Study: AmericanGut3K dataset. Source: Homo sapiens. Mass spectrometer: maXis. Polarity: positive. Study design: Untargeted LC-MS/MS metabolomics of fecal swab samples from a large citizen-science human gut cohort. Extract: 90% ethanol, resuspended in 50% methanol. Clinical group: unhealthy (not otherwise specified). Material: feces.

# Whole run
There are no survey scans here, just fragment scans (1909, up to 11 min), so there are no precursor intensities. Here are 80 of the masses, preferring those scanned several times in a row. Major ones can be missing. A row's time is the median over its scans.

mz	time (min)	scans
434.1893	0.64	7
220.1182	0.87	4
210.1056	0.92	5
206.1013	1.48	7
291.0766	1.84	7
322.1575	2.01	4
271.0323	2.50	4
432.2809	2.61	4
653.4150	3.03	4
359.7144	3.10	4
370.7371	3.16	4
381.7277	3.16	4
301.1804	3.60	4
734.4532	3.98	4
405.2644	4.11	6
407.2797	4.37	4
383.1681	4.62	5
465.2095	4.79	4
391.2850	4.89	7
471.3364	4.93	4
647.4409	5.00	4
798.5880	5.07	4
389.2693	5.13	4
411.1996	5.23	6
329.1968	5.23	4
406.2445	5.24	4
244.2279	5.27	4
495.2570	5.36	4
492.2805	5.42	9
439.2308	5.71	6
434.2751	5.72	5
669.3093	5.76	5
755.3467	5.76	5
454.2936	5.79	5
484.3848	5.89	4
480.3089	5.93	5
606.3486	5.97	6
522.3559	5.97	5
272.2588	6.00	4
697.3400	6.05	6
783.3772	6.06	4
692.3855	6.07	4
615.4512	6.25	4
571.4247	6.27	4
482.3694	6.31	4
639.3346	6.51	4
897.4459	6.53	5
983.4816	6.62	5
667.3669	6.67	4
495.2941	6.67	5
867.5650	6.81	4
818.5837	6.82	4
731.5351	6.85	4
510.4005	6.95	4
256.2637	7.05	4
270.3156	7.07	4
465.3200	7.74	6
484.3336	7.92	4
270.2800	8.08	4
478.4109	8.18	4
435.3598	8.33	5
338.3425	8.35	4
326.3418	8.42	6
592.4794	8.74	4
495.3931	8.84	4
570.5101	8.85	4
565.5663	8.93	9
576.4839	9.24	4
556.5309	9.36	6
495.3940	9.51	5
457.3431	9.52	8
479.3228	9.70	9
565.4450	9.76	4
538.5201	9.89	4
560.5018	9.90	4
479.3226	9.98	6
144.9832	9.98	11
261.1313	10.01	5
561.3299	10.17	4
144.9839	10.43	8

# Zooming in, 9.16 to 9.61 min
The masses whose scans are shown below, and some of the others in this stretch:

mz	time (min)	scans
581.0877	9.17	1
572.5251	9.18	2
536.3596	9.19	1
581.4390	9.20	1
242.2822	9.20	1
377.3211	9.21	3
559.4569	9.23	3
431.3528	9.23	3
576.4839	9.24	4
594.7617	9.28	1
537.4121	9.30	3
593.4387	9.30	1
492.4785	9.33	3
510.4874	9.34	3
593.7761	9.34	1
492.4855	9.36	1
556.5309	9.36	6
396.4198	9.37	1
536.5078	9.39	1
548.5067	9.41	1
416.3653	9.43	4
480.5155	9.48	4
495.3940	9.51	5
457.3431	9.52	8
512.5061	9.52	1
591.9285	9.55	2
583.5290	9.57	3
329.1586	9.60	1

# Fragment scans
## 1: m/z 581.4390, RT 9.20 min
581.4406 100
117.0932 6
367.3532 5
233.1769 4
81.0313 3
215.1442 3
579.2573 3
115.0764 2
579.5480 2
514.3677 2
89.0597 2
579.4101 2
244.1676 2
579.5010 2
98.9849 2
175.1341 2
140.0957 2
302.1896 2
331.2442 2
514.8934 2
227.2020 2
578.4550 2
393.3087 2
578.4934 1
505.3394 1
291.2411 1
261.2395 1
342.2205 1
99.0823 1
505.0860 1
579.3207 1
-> Ion formula probably C32H62NaO7+. This scan alone may not settle the call.

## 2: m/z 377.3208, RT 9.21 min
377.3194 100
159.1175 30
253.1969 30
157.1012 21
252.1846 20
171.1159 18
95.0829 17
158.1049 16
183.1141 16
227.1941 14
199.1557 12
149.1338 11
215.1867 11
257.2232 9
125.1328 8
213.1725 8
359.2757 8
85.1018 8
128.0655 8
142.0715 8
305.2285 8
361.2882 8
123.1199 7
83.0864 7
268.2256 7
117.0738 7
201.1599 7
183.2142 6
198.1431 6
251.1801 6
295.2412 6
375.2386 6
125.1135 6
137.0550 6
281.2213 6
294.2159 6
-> Ion formula probably C28H41+. This scan alone may not settle the call.

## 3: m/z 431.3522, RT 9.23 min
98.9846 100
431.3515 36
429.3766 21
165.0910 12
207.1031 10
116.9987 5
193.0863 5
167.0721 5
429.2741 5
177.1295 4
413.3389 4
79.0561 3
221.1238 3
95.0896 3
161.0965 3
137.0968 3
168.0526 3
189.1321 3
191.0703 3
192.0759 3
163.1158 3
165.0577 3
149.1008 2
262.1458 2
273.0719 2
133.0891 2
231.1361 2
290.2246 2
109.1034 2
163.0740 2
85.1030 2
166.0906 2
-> Ion formula C28H47O3+; adduct and structure open. This scan alone may not settle the call. Much of the strong signal is not assigned to this ion.

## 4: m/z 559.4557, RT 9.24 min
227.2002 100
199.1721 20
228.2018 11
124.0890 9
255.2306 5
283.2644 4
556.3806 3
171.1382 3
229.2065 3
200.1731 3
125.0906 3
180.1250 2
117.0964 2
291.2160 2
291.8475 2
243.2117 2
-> [M+H]+ of C32H62O7; a weak lead is CCCCCCCCCCCC(=O)OCCOCCOCCOCCOC(=O)CCCCCCCCCCC or something close to it.
Annotated peaks: m/z 227.2002 C14H27O2+; m/z 255.2306 C16H31O2+

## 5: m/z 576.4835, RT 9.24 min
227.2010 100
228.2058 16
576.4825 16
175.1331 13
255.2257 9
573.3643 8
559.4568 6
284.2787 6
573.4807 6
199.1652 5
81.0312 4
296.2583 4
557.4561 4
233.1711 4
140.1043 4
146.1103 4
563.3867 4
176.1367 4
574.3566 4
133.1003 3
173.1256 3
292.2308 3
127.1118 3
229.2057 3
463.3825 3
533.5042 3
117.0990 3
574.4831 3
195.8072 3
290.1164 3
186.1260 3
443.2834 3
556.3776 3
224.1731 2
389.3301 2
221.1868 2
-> Appears at about the same time as scan 4, and the two masses fit one molecule, C32H62O7, as [M+H]+ there and [M+NH4]+ here. That would make the ion C32H66NO7+.
Annotated peaks: m/z 175.1331 C9H19O3+; m/z 227.2010 C14H27O2+; m/z 296.2583 C18H34NO2+; m/z 559.4568 C32H63O7+ loss of NH3; m/z 576.4825 precursor

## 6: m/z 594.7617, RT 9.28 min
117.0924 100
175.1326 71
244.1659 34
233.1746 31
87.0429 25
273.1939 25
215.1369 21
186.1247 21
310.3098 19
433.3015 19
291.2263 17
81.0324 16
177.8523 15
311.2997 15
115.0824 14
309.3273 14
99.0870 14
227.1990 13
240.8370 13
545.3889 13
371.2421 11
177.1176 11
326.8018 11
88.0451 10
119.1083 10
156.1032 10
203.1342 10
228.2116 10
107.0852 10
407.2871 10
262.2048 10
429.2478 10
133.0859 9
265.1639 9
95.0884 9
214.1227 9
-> Small ions: 107.0852 C8H11+, 87.0429 C4H7O2+.

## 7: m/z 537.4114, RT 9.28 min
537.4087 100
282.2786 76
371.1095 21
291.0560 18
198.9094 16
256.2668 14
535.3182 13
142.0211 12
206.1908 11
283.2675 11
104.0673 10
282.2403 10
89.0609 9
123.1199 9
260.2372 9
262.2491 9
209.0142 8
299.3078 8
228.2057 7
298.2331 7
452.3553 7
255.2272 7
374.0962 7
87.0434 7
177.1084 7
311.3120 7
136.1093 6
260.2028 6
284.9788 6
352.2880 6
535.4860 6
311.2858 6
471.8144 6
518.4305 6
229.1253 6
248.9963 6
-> Ion formula probably C30H58NaO6+. Another ion of the same compound would help confirm this. Much of the strong signal is not assigned to this ion.

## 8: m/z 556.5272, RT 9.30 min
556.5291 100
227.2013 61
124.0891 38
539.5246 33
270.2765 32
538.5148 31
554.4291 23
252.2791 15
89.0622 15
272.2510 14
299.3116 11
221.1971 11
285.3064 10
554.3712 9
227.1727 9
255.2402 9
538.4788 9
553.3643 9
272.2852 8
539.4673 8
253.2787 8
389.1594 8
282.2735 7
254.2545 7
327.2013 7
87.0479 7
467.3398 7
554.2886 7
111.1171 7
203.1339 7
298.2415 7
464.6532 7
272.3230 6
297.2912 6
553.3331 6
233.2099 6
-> Ion formula probably C34H70NO4+. This scan alone may not settle the call.

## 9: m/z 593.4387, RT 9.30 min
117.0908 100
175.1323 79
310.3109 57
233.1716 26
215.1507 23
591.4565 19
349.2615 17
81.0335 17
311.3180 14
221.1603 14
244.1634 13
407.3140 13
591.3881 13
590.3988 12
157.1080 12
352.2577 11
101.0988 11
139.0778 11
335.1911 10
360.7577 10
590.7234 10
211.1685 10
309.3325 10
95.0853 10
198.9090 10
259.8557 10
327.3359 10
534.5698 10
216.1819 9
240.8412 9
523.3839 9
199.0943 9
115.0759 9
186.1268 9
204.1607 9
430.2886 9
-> Tentatively the lipid HexCer 24:1;O3 (C30H57NO9, [M+NH4]+). This scan alone may not settle the call.
Annotated peaks: m/z 81.0335 C5H5O+; m/z 95.0853 C7H11+; m/z 115.0759 C6H11O2+; m/z 117.0908 C6H13O2+; m/z 175.1323 C9H19O3+; m/z 186.1268 C13H16N+; m/z 211.1685 C13H23O2+; m/z 310.3109 C20H40NO+; m/z 327.3359 C20H43N2O+; m/z 523.3839 C27H55O9+ loss of C3H6N2

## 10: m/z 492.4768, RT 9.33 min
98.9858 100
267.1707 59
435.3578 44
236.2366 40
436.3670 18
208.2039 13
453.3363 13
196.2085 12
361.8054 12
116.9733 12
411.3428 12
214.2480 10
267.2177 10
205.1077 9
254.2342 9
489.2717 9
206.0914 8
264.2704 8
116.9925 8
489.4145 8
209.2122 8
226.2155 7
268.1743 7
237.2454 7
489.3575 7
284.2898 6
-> Ion formula C32H62NO2+; adduct and structure open. This scan alone may not settle the call. Much of the strong signal is not assigned to this ion.

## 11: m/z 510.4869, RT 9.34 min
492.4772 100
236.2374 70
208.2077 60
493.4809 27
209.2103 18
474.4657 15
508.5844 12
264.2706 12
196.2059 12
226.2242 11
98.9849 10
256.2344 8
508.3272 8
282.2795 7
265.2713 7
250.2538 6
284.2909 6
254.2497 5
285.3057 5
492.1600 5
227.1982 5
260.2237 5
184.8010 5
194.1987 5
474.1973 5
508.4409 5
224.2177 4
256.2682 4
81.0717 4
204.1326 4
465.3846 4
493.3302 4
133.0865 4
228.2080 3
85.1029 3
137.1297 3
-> Ion C32H64NO3+, likely [M+H]+ of C32H63NO3; structure open. This scan alone may not settle the call.
Annotated peaks: m/z 196.2059 C13H26N+; m/z 236.2374 C16H30N+; m/z 250.2538 C17H32N+; m/z 282.2795 C18H36NO+; m/z 474.4657 C32H60NO+ loss of 2 H2O; m/z 492.4772 C32H62NO2+ loss of H2O

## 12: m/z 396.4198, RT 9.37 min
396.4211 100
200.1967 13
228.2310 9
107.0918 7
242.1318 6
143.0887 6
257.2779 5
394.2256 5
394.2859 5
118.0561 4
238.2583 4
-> Ion formula C26H54NO+; adduct and structure open. This scan alone may not settle the call.

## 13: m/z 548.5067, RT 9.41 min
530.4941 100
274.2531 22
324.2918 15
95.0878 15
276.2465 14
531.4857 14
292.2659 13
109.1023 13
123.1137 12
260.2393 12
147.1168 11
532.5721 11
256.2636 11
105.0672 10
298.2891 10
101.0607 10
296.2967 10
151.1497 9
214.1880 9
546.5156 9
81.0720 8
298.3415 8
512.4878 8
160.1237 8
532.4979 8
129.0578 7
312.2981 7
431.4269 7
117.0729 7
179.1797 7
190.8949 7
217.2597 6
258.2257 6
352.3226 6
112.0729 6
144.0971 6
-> Tentatively the lipid Cer 35:3;O2 (C35H65NO3, [M+H]+). This scan alone may not settle the call.
Annotated peaks: m/z 147.1168 C11H15+; m/z 179.1797 C13H23+; m/z 256.2636 C16H34NO+; m/z 274.2531 C19H32N+; m/z 530.4941 C35H64NO2+ loss of H2O

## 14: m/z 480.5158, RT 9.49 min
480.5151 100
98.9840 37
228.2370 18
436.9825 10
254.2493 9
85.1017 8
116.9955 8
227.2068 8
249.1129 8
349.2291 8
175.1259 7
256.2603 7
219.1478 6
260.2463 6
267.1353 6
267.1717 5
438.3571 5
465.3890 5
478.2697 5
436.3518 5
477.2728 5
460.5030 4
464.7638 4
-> Ion formula probably C32H66NO+. This scan alone may not settle the call.

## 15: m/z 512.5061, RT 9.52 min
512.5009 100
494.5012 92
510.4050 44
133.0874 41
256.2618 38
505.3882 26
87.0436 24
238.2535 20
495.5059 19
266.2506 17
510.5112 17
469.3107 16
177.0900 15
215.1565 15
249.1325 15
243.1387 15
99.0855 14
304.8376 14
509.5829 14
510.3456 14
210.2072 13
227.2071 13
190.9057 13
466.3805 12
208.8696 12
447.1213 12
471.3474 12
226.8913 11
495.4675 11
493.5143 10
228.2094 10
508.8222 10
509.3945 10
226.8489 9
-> Ion formula C32H66NO3+; adduct and structure open. This scan alone may not settle the call.

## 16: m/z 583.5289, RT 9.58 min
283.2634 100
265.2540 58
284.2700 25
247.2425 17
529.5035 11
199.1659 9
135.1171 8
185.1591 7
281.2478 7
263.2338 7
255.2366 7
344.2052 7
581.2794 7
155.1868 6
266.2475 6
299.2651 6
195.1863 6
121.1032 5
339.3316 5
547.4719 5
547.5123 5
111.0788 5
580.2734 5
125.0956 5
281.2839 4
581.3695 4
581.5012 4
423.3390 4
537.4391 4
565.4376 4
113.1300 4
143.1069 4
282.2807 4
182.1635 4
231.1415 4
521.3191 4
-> Ion C36H71O5+, likely [M+H]+ of C36H70O5; structure open. This scan alone may not settle the call.
Structure candidates for C36H70O5 [M+H]+, most likely first: 19% 12-(12-hydroxyoctadecanoyloxy)octadecanoic acid, CCCCCCC(O)CCCCCCCCCCC(=O)OC(CCCCCC)CCCCCCCCCCC(=O)O; 6% 12-(7-hydroxyoctadecanoyloxy)octadecanoic acid, CCCCCCCCCCCC(O)CCCCCC(=O)OC(CCCCCC)CCCCCCCCCCC(=O)O; 75% none of these
Annotated peaks: m/z 125.0956 C8H13O+; m/z 135.1171 C10H15+; m/z 247.2425 C18H31+; m/z 281.2478 C18H33O2+; m/z 281.2839 C19H37O+; m/z 283.2634 C18H35O2+

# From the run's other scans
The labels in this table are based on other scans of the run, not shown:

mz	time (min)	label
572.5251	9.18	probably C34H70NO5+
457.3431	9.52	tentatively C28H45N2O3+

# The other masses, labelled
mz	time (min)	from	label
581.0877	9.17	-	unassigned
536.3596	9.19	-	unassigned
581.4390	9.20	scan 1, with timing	probably [M+Na]+ of the molecule that gives 559.4569 (C32H62O7), usually a lab contaminant
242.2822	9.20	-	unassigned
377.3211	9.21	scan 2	tentatively C28H41+
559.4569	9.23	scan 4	tentatively CCCCCCCCCCCC(=O)OCCOCCOCCOCCOC(=O)CCCCCCCCCCC or an isomer, C32H62O7 [M+H]+, usually a lab contaminant
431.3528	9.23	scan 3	probably C28H47O3+ (the spectrum may be mixed)
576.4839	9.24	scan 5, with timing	probably [M+NH4]+ of the molecule that gives 559.4569 (C32H62O7), usually a lab contaminant
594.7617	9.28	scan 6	unassigned
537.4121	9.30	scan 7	tentatively C30H58NaO6+ (the spectrum may be mixed)
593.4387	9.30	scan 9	tentatively HexCer 24:1;O3, C30H57NO9 [M+NH4]+
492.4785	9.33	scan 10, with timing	probably [M+H-H2O]+ of the molecule that gives 510.4874 (C32H63NO3)
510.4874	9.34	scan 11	probably C32H63NO3 [M+H]+
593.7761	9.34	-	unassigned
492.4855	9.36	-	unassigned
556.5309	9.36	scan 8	tentatively C34H70NO4+
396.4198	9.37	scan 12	probably C26H54NO+
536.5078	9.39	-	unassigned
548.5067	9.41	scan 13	tentatively Cer 35:3;O2, C35H65NO3 [M+H]+
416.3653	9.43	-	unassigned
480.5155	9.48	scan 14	tentatively C32H66NO+
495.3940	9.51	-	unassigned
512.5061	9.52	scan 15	probably C32H66NO3+
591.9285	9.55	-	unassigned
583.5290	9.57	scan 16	probably C36H70O5 [M+H]+
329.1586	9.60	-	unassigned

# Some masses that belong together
- At 9.23 min, 3 masses probably come from one molecule, tentatively CCCCCCCCCCCC(=O)OCCOCCOCCOCCOC(=O)CCCCCCCCCCC or an isomer (C32H62O7), usually a lab contaminant: 559.4569 [M+H]+, 581.4390 [M+Na]+ and 576.4839 [M+NH4]+.
- At 9.34 min, 2 masses probably come from one molecule, C32H63NO3: 510.4874 [M+H]+ and 492.4785 [M+H-H2O]+.